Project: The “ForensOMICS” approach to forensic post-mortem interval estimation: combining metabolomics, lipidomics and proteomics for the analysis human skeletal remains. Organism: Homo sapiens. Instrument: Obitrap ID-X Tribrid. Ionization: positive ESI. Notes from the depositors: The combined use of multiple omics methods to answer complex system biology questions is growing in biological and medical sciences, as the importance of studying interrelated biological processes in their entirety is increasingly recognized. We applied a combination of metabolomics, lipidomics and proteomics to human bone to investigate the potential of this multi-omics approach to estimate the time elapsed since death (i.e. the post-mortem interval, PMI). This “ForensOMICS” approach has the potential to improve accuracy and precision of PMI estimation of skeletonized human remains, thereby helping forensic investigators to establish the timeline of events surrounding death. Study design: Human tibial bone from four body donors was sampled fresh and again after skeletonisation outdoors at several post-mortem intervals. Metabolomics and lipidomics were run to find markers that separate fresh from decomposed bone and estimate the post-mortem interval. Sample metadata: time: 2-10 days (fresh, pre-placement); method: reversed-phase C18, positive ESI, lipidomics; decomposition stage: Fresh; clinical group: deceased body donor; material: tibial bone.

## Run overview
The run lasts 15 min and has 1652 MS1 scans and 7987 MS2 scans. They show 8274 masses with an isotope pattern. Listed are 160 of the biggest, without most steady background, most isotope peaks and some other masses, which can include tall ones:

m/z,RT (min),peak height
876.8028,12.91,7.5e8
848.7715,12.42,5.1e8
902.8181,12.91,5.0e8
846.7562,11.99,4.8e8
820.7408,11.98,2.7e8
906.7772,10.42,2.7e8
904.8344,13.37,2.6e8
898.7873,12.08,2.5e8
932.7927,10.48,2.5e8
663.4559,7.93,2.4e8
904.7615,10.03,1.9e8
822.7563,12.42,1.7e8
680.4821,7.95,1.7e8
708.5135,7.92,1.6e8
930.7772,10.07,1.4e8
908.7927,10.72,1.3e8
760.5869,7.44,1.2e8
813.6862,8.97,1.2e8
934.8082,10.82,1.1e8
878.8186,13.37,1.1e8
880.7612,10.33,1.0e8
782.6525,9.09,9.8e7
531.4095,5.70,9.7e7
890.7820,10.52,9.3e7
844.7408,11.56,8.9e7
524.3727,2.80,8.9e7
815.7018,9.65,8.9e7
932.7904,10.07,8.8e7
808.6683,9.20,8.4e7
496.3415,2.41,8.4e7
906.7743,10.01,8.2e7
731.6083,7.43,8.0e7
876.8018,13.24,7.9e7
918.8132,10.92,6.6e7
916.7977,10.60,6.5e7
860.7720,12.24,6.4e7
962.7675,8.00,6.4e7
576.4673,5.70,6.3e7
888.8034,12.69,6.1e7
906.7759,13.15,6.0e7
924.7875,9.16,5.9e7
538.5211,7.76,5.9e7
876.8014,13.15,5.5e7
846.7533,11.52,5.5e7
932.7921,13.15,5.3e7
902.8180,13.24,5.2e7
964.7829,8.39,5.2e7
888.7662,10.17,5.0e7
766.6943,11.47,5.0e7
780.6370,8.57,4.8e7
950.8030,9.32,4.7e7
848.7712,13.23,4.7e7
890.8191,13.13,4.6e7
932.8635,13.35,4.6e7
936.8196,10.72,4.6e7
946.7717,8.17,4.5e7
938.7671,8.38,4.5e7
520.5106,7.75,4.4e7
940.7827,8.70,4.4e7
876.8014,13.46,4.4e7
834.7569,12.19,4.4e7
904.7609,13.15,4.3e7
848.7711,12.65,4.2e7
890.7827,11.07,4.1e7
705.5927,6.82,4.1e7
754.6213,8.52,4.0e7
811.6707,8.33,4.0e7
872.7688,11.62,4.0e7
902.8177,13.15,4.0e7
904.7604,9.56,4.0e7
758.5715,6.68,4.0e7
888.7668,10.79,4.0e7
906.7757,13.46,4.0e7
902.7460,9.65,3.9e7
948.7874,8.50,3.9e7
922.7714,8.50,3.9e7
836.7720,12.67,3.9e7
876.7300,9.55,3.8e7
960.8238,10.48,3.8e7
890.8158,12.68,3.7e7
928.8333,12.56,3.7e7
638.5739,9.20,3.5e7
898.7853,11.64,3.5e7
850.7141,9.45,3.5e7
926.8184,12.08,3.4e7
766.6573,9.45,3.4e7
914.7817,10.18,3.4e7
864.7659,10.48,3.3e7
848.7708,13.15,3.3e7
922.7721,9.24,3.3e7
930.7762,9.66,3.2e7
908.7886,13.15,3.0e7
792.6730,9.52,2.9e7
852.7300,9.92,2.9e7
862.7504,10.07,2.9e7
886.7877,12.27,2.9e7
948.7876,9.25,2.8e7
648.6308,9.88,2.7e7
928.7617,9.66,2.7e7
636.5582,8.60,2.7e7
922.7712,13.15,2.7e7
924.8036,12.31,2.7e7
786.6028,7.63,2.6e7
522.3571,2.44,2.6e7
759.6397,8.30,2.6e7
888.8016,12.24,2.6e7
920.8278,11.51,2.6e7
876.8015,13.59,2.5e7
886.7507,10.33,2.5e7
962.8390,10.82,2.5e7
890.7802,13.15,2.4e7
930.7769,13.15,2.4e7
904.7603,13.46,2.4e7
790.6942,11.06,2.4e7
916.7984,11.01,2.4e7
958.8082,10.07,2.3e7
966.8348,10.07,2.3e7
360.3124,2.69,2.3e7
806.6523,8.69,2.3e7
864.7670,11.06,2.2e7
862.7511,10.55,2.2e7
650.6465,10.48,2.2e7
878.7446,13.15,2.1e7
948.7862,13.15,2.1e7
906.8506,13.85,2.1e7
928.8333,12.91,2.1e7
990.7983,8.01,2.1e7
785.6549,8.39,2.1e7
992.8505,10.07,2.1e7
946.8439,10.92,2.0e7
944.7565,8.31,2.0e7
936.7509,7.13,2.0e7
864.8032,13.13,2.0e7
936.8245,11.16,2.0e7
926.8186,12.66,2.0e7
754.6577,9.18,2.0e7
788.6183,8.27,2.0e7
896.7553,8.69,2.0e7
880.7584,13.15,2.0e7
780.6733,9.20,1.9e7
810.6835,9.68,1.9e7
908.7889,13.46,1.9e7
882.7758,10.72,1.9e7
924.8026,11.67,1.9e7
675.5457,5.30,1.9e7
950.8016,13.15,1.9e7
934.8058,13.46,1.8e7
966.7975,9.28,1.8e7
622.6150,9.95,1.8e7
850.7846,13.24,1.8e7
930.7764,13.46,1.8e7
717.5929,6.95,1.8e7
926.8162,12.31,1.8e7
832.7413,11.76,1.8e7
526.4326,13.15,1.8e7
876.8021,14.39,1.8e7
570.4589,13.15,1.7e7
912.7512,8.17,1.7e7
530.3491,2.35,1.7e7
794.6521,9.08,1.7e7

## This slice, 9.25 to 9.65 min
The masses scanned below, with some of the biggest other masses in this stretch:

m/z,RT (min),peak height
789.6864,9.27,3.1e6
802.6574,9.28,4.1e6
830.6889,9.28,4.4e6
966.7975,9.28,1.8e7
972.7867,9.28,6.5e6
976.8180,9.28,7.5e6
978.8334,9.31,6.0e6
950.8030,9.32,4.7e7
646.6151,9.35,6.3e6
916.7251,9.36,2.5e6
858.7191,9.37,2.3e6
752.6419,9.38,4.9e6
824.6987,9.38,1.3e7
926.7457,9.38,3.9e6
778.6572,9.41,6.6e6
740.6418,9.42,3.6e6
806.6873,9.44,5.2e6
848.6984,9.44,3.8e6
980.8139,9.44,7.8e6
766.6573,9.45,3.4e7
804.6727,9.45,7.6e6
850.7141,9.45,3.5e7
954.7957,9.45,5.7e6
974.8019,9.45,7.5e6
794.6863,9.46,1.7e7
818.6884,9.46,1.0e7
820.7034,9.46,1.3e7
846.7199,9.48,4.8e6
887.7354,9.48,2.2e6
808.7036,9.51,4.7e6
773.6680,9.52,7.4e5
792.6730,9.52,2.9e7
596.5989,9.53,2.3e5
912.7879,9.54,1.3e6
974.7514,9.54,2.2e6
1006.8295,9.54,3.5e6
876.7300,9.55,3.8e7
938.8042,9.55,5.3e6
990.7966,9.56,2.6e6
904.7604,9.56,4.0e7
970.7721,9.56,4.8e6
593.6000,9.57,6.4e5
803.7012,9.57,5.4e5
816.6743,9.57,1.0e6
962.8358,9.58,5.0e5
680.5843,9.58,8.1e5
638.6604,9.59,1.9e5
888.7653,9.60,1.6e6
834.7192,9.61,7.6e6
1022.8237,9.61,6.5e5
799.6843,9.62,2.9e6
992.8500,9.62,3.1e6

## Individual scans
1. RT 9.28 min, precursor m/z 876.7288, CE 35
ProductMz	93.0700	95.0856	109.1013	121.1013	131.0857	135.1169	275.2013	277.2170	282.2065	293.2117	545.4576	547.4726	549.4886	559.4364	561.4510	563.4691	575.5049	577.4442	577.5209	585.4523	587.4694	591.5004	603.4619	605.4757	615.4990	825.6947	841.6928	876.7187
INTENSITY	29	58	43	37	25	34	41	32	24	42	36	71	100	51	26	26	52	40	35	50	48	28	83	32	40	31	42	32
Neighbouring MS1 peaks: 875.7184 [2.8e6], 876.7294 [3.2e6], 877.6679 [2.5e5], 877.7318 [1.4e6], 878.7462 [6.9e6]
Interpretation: Composition C53H98NO8+; not identified further. Class: Glycerolipids.
Peak formulas, by exact mass:
  m/z 841.6928 C53H93O7+ (loss of H2O + NH3)
  m/z 615.4990 C39H67O5+
  m/z 605.4757 C37H65O6+
  m/z 603.4619 C37H63O6+
  m/z 591.5004 C37H67O5+
  m/z 587.4694 C37H63O5+
  m/z 577.5209 C37H69O4+
  m/z 577.4442 C35H61O6+
  m/z 575.5049 C37H67O4+
  m/z 563.4691 C35H63O5+
  m/z 561.4510 C35H61O5+
  m/z 559.4364 C35H59O5+
  m/z 549.4886 C35H65O4+
  m/z 547.4726 C35H63O4+
  m/z 545.4576 C35H61O4+
  m/z 293.2117 C18H29O3+
  m/z 282.2065 C16H28NO3+
  m/z 277.2170 C18H29O2+
  m/z 275.2013 C18H27O2+
  m/z 131.0857 C10H11+
  m/z 109.1013 C8H13+
  m/z 95.0856 C7H11+
  m/z 93.0700 C7H9+

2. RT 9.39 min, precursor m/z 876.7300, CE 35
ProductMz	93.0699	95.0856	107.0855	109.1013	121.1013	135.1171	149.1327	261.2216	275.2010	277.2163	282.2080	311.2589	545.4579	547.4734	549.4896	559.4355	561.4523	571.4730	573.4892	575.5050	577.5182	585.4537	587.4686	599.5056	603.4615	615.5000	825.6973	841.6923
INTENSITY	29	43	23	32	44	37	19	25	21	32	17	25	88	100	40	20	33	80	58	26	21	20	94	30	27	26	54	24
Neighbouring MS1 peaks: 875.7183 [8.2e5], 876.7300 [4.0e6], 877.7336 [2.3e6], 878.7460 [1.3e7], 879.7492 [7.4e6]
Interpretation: Ion formula probably C53H98NO8+.
Peak formulas, by exact mass:
  m/z 841.6923 C53H93O7+ (loss of H2O + NH3)
  m/z 615.5000 C39H67O5+
  m/z 603.4615 C37H63O6+
  m/z 599.5056 C39H67O4+
  m/z 587.4686 C37H63O5+
  m/z 577.5182 C37H69O4+
  m/z 575.5050 C37H67O4+
  m/z 573.4892 C37H65O4+
  m/z 571.4730 C37H63O4+
  m/z 561.4523 C35H61O5+
  m/z 559.4355 C35H59O5+
  m/z 549.4896 C35H65O4+
  m/z 547.4734 C35H63O4+
  m/z 545.4579 C35H61O4+
  m/z 311.2589 C19H35O3+
  m/z 277.2163 C18H29O2+
  m/z 275.2010 C18H27O2+
  m/z 261.2216 C18H29O+
  m/z 149.1327 C11H17+
  m/z 109.1013 C8H13+
  m/z 107.0855 C8H11+
  m/z 95.0856 C7H11+
  m/z 93.0699 C7H9+

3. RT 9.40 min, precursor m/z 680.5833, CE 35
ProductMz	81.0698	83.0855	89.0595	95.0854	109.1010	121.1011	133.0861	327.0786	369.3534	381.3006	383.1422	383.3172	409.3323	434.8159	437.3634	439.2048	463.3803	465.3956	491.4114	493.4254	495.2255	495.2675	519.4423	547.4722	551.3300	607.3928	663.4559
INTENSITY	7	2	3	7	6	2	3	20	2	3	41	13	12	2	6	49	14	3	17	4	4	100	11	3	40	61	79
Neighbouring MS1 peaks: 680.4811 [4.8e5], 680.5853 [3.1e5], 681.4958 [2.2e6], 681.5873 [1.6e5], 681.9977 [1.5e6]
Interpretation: Ion formula probably C41H78NO6+. Some main peaks are unassigned, so the spectrum may be mixed. The spectrum may be mixed.

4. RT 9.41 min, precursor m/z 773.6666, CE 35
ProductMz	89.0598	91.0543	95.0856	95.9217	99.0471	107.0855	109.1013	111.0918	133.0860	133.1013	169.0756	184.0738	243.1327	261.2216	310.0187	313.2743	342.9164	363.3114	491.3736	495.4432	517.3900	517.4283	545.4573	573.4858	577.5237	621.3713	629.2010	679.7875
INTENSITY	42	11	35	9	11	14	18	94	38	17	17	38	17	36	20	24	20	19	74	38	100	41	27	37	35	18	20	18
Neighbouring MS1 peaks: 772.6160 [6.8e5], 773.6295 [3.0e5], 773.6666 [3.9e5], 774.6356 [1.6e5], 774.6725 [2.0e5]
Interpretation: Fragments with one fitting formula: 133.1013 C10H13+, 133.0860 C6H13O3+, 111.0918 C6H11N2+, 109.1013 C8H13+, 107.0855 C8H11+, 95.0856 C7H11+, 91.0543 C7H7+, 89.0598 C4H9O2+. Often a marker: 133.0860 (polyethylene glycol unit), 89.0598 (polyethylene glycol unit); isomers are possible.

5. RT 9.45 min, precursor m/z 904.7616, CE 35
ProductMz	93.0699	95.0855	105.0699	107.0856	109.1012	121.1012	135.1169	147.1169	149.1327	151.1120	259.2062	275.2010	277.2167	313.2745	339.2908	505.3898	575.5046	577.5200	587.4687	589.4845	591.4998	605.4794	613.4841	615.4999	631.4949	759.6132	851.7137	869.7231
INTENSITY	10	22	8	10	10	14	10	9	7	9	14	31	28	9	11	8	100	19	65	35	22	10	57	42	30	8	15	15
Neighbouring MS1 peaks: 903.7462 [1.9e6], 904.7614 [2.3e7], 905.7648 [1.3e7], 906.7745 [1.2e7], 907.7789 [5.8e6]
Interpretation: Ion formula probably C55H102NO8+.
Peak formulas, by exact mass:
  m/z 869.7231 C55H97O7+ (loss of H2O + NH3)
  m/z 851.7137 C55H95O6+ (loss of 2 H2O + NH3)
  m/z 759.6132 C47H83O7+ (loss of C8H19NO)
  m/z 631.4949 C39H67O6+
  m/z 615.4999 C39H67O5+
  m/z 605.4794 C37H65O6+
  m/z 591.4998 C37H67O5+
  m/z 589.4845 C37H65O5+
  m/z 587.4687 C37H63O5+
  m/z 577.5200 C37H69O4+
  m/z 575.5046 C37H67O4+
  m/z 505.3898 C31H53O5+
  m/z 339.2908 C21H39O3+
  m/z 313.2745 C19H37O3+
  m/z 277.2167 C18H29O2+
  m/z 275.2010 C18H27O2+
  m/z 259.2062 C18H27O+
  m/z 151.1120 C10H15O+
  m/z 149.1327 C11H17+
  m/z 147.1169 C11H15+
  m/z 109.1012 C8H13+
  m/z 107.0856 C8H11+
  m/z 105.0699 C8H9+
  m/z 95.0855 C7H11+
  m/z 93.0699 C7H9+

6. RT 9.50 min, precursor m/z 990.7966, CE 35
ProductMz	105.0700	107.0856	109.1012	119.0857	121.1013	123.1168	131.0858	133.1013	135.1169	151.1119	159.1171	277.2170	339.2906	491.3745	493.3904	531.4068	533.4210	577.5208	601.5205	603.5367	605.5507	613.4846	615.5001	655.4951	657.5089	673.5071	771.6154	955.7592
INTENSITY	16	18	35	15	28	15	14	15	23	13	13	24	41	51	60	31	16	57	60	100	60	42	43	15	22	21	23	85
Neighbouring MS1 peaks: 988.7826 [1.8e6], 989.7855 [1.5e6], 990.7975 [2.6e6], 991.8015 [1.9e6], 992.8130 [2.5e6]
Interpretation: Losses from the precursor: H2O + NH3 to 955.7592. Fragments with one fitting formula: 159.1171 C12H15+, 151.1119 C10H15O+, 133.1013 C10H13+, 131.0858 C10H11+, 123.1168 C9H15+, 119.0857 C9H11+, 109.1012 C8H13+, 107.0856 C8H11+, 105.0700 C8H9+.

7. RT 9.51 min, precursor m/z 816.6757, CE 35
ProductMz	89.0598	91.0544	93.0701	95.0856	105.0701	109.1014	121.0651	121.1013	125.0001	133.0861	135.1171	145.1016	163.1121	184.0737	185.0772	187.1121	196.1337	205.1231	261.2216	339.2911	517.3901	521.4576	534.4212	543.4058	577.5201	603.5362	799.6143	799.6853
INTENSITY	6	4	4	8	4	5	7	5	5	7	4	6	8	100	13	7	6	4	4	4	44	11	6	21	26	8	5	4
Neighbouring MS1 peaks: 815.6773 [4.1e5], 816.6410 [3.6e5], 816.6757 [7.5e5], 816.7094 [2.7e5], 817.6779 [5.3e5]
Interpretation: Fragments with one fitting formula: 163.1121 C11H15O+, 145.1016 C11H13+, 133.0861 C6H13O3+, 121.0651 C8H9O+, 109.1014 C8H13+, 95.0856 C7H11+, 89.0598 C4H9O2+.

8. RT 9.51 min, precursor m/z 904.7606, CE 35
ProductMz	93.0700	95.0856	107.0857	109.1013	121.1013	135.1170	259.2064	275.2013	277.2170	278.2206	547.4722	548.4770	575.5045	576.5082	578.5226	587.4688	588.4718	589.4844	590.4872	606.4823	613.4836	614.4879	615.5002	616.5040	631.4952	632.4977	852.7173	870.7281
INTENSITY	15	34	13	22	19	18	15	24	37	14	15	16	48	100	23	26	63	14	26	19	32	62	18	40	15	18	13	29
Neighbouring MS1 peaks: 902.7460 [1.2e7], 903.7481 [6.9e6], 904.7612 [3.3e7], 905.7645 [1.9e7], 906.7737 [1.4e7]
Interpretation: Ion formula probably C55H102NO8+. Class: Glycerolipids.
Peak formulas, by exact mass:
  m/z 870.7281 C55H98O7+•
  m/z 852.7173 C55H96O6+•
  m/z 631.4952 C39H67O6+
  m/z 616.5040 C39H68O5+•
  m/z 615.5002 C39H67O5+
  m/z 589.4844 C37H65O5+
  m/z 587.4688 C37H63O5+
  m/z 575.5045 C37H67O4+
  m/z 547.4722 C35H63O4+
  m/z 277.2170 C18H29O2+
  m/z 275.2013 C18H27O2+
  m/z 259.2064 C18H27O+
  m/z 109.1013 C8H13+
  m/z 107.0857 C8H11+
  m/z 95.0856 C7H11+
  m/z 93.0700 C7H9+

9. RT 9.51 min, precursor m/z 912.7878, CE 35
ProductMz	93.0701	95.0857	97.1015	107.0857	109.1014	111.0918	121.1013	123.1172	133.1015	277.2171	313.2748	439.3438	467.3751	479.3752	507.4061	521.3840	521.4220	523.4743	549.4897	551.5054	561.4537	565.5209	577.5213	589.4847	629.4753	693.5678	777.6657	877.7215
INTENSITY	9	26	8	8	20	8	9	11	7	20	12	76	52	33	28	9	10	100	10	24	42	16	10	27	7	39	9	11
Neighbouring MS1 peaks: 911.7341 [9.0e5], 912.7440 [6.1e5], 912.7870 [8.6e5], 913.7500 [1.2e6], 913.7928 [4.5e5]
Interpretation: Fragments with one fitting formula: 133.1015 C10H13+, 123.1172 C9H15+, 111.0918 C6H11N2+, 109.1014 C8H13+, 107.0857 C8H11+, 97.1015 C7H13+, 95.0857 C7H11+, 93.0701 C7H9+.

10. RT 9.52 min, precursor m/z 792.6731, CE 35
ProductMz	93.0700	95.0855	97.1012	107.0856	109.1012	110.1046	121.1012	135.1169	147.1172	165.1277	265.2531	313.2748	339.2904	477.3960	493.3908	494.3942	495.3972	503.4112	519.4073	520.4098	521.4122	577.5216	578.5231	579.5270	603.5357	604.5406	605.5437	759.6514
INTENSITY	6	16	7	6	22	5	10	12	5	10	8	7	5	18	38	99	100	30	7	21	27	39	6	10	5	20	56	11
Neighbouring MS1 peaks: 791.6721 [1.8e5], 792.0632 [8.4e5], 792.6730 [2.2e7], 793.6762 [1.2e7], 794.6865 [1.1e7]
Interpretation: Ion formula probably C48H90NO7+.

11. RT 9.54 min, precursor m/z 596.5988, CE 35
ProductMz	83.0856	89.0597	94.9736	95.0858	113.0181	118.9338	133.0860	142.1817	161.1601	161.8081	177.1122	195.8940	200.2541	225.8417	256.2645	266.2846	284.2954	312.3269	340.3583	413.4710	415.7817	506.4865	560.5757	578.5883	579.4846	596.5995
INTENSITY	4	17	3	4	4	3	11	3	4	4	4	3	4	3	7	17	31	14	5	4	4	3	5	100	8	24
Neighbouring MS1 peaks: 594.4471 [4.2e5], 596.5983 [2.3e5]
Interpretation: Likely formula C38H77NO3 ([M+H]+, ion C38H78NO3+). Class: Sphingolipids.
Peak formulas, by exact mass:
  m/z 596.5995 C38H78NO3+ precursor
  m/z 578.5883 C38H76NO2+ (loss of H2O)
  m/z 560.5757 C38H74NO+ (loss of 2 H2O)
  m/z 340.3583 C22H46NO+
  m/z 312.3269 C20H42NO+
  m/z 284.2954 C18H38NO+
  m/z 266.2846 C18H36N+
  m/z 256.2645 C16H34NO+
  m/z 95.0858 C7H11+
  m/z 83.0856 C6H11+

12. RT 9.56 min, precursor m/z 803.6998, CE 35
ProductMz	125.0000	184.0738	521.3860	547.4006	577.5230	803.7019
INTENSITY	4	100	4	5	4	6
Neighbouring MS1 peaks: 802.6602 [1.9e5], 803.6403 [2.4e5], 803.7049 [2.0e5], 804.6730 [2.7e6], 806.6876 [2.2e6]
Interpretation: Likely formula C46H95N2O6P ([M+H]+, ion C46H96N2O6P+).
Peak formulas, by exact mass:
  m/z 803.7019 C46H96N2O6P+ precursor
  m/z 184.0738 C5H15NO4P+
  m/z 125.0000 C2H6O4P+

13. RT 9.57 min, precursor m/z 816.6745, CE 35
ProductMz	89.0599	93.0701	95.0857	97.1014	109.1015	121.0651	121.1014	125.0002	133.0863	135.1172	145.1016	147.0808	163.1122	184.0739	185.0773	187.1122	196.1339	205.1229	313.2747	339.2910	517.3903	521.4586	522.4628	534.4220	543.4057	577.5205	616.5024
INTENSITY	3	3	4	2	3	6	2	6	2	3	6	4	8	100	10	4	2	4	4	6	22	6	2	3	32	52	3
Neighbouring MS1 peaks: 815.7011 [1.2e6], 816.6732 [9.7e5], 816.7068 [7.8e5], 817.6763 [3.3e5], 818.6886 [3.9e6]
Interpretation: Fragments with one fitting formula: 163.1122 C11H15O+, 145.1016 C11H13+, 121.0651 C8H9O+.

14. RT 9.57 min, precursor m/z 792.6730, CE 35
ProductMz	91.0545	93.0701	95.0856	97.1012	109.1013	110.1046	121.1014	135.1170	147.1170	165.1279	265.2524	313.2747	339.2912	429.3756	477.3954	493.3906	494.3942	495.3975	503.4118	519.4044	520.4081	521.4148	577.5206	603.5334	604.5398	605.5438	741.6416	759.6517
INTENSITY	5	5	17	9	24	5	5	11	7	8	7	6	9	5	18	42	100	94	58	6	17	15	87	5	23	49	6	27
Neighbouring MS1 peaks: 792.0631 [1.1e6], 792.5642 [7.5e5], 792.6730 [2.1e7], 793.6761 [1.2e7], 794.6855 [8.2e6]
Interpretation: Ion formula probably C48H90NO7+.

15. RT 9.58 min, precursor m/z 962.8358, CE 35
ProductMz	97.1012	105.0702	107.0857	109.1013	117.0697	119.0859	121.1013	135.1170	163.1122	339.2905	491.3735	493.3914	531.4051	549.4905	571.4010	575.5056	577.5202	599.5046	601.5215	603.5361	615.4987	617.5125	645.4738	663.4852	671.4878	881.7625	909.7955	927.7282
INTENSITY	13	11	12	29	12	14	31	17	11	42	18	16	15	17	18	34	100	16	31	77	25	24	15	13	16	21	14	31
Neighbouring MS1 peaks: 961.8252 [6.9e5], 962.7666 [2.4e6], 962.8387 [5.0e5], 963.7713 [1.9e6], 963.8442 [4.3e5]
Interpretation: Ion formula probably C59H110NO8+. The spectrum may be mixed.

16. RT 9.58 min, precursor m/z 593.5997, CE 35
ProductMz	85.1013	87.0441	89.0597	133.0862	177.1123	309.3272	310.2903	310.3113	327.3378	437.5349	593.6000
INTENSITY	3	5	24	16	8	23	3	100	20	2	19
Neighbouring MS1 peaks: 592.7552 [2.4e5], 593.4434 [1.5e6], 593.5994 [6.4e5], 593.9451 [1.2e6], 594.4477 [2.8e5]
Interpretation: Tentatively CCCCCCCCCCCCCCCCCC(=O)NCCNC(=O)CCCCCCCCCCCCCCCCC or a related isomer (C38H76N2O2, [M+H]+). Class: Fatty Acyls. The spectrum may be mixed.
Peak formulas, by exact mass:
  m/z 593.6000 C38H77N2O2+ precursor
  m/z 327.3378 C20H43N2O+
  m/z 310.3113 C20H40NO+
  m/z 309.3272 C20H41N2+
  m/z 87.0441 C4H7O2+

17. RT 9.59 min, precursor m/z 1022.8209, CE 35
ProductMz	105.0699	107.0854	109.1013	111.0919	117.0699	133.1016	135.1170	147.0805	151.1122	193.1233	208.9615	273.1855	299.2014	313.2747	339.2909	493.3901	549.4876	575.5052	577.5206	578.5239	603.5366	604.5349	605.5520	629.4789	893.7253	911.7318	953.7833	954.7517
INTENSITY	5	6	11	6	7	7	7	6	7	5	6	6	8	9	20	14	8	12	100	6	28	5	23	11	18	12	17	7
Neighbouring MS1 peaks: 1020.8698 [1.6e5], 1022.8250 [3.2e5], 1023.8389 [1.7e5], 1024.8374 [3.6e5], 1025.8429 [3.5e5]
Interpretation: Ion formula probably C67H108NO6+.
Peak formulas, by exact mass:
  m/z 954.7517 C62H100NO6+ (loss of C5H8)
  m/z 953.7833 C63H103NO5+•
  m/z 911.7318 C64H95O3+
  m/z 893.7253 C60H95NO4+•
  m/z 629.4789 C39H65O6+
  m/z 605.5520 C39H73O4+
  m/z 603.5366 C39H71O4+
  m/z 577.5206 C37H69O4+
  m/z 575.5052 C37H67O4+
  m/z 493.3901 C30H53O5+
  m/z 339.2909 C21H39O3+
  m/z 313.2747 C19H37O3+
  m/z 299.2014 C20H27O2+
  m/z 273.1855 C18H25O2+
  m/z 193.1233 C12H17O2+
  m/z 151.1122 C10H15O+
  m/z 147.0805 C10H11O+
  m/z 133.1016 C10H13+
  m/z 117.0699 C9H9+
  m/z 109.1013 C8H13+
  m/z 107.0854 C8H11+
  m/z 105.0699 C8H9+

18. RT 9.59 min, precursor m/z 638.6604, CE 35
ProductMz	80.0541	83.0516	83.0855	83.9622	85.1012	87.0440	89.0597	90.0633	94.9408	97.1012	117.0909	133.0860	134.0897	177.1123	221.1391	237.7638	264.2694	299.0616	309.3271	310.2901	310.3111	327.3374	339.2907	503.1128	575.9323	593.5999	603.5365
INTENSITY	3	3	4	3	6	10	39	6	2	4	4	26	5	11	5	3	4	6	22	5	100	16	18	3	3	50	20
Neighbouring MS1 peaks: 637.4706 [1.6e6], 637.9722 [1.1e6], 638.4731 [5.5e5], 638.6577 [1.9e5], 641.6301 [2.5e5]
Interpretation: Losses from the precursor: C2H7N to 593.5999. Fragments with one fitting formula: 133.0860 C6H13O3+, 89.0597 C4H9O2+, 87.0440 C4H7O2+, 85.1012 C6H13+. Often a marker: 133.0860 (polyethylene glycol unit), 89.0597 (polyethylene glycol unit); isomers are possible. The spectrum may be mixed.

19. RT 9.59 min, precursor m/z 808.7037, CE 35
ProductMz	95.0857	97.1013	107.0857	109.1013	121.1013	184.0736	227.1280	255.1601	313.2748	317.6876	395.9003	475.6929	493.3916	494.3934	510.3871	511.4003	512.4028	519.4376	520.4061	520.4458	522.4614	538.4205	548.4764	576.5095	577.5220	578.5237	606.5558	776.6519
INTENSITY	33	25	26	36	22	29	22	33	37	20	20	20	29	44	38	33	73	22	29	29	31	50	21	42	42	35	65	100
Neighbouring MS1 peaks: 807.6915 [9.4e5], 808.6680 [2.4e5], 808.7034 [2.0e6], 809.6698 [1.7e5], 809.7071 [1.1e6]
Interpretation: Ion formula probably C49H94NO7+.
Peak formulas, by exact mass:
  m/z 776.6519 C48H88O7+•
  m/z 577.5220 C37H69O4+
  m/z 576.5095 C37H68O4+•
  m/z 511.4003 C30H55O6+
  m/z 313.2748 C19H37O3+
  m/z 255.1601 C14H23O4+
  m/z 227.1280 C12H19O4+
  m/z 109.1013 C8H13+
  m/z 107.0857 C8H11+
  m/z 97.1013 C7H13+
  m/z 95.0857 C7H11+

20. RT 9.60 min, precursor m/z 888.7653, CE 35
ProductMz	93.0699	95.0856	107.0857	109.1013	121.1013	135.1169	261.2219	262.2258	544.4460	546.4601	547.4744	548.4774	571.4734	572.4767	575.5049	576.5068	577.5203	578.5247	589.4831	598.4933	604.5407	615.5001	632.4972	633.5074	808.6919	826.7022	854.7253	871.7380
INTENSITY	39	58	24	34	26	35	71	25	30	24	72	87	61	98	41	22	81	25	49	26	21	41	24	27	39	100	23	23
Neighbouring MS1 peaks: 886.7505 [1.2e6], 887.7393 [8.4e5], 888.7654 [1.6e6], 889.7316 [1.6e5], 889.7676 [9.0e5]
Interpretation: Ion formula probably C55H102NO7+.
Peak formulas, by exact mass:
  m/z 871.7380 C55H99O7+ (loss of NH3)
  m/z 854.7253 C54H96NO6+
  m/z 826.7022 C53H94O6+•
  m/z 808.6919 C53H92O5+•
  m/z 633.5074 C39H69O6+
  m/z 615.5001 C39H67O5+
  m/z 604.5407 C39H72O4+•
  m/z 589.4831 C37H65O5+
  m/z 577.5203 C37H69O4+
  m/z 575.5049 C37H67O4+
  m/z 571.4734 C37H63O4+
  m/z 547.4744 C35H63O4+
  m/z 261.2219 C18H29O+
  m/z 109.1013 C8H13+
  m/z 107.0857 C8H11+
  m/z 95.0856 C7H11+
  m/z 93.0699 C7H9+

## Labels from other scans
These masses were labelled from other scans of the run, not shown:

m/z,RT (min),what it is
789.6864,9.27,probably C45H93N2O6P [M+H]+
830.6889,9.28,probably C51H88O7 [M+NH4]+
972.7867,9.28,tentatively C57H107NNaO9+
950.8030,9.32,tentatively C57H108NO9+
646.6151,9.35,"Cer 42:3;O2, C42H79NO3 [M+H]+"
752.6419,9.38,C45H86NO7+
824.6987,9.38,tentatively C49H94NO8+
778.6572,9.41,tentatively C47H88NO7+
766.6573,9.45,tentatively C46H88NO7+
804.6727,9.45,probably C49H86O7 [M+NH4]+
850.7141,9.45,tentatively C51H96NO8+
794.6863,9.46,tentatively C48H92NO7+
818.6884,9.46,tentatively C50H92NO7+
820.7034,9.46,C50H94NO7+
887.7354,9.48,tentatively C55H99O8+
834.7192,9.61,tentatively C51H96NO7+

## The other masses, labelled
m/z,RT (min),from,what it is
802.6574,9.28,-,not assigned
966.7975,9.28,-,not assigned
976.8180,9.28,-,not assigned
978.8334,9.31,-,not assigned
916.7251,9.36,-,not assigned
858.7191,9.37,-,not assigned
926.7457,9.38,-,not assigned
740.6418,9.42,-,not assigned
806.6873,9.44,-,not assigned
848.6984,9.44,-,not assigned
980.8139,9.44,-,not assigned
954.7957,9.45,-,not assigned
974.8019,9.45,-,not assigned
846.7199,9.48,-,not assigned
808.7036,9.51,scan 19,tentatively C49H94NO7+
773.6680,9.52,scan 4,not assigned
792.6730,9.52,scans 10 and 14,tentatively C48H90NO7+
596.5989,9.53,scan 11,probably C38H77NO3 [M+H]+
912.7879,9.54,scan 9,not assigned
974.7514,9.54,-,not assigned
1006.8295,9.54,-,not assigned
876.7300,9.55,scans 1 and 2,C53H98NO8+
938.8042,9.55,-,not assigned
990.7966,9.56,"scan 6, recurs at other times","not assigned (perhaps background, or a peak's tail)"
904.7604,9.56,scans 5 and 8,tentatively C55H102NO8+
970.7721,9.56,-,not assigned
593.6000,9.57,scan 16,"tentatively CCCCCCCCCCCCCCCCCC(=O)NCCNC(=O)CCCCCCCCCCCCCCCCC or an isomer, C38H76N2O2 [M+H]+ (the spectrum may be mixed), usually a lab contaminant"
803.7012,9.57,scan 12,probably C46H95N2O6P [M+H]+
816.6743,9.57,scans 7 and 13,not assigned
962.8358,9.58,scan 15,perhaps an isotope peak of C59H110NO8+
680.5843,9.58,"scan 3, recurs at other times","tentatively C41H78NO6+ (the spectrum may be mixed) (perhaps background, or a peak's tail)"
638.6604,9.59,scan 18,not assigned
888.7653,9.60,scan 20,tentatively C55H102NO7+
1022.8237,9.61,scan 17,tentatively C67H108NO6+
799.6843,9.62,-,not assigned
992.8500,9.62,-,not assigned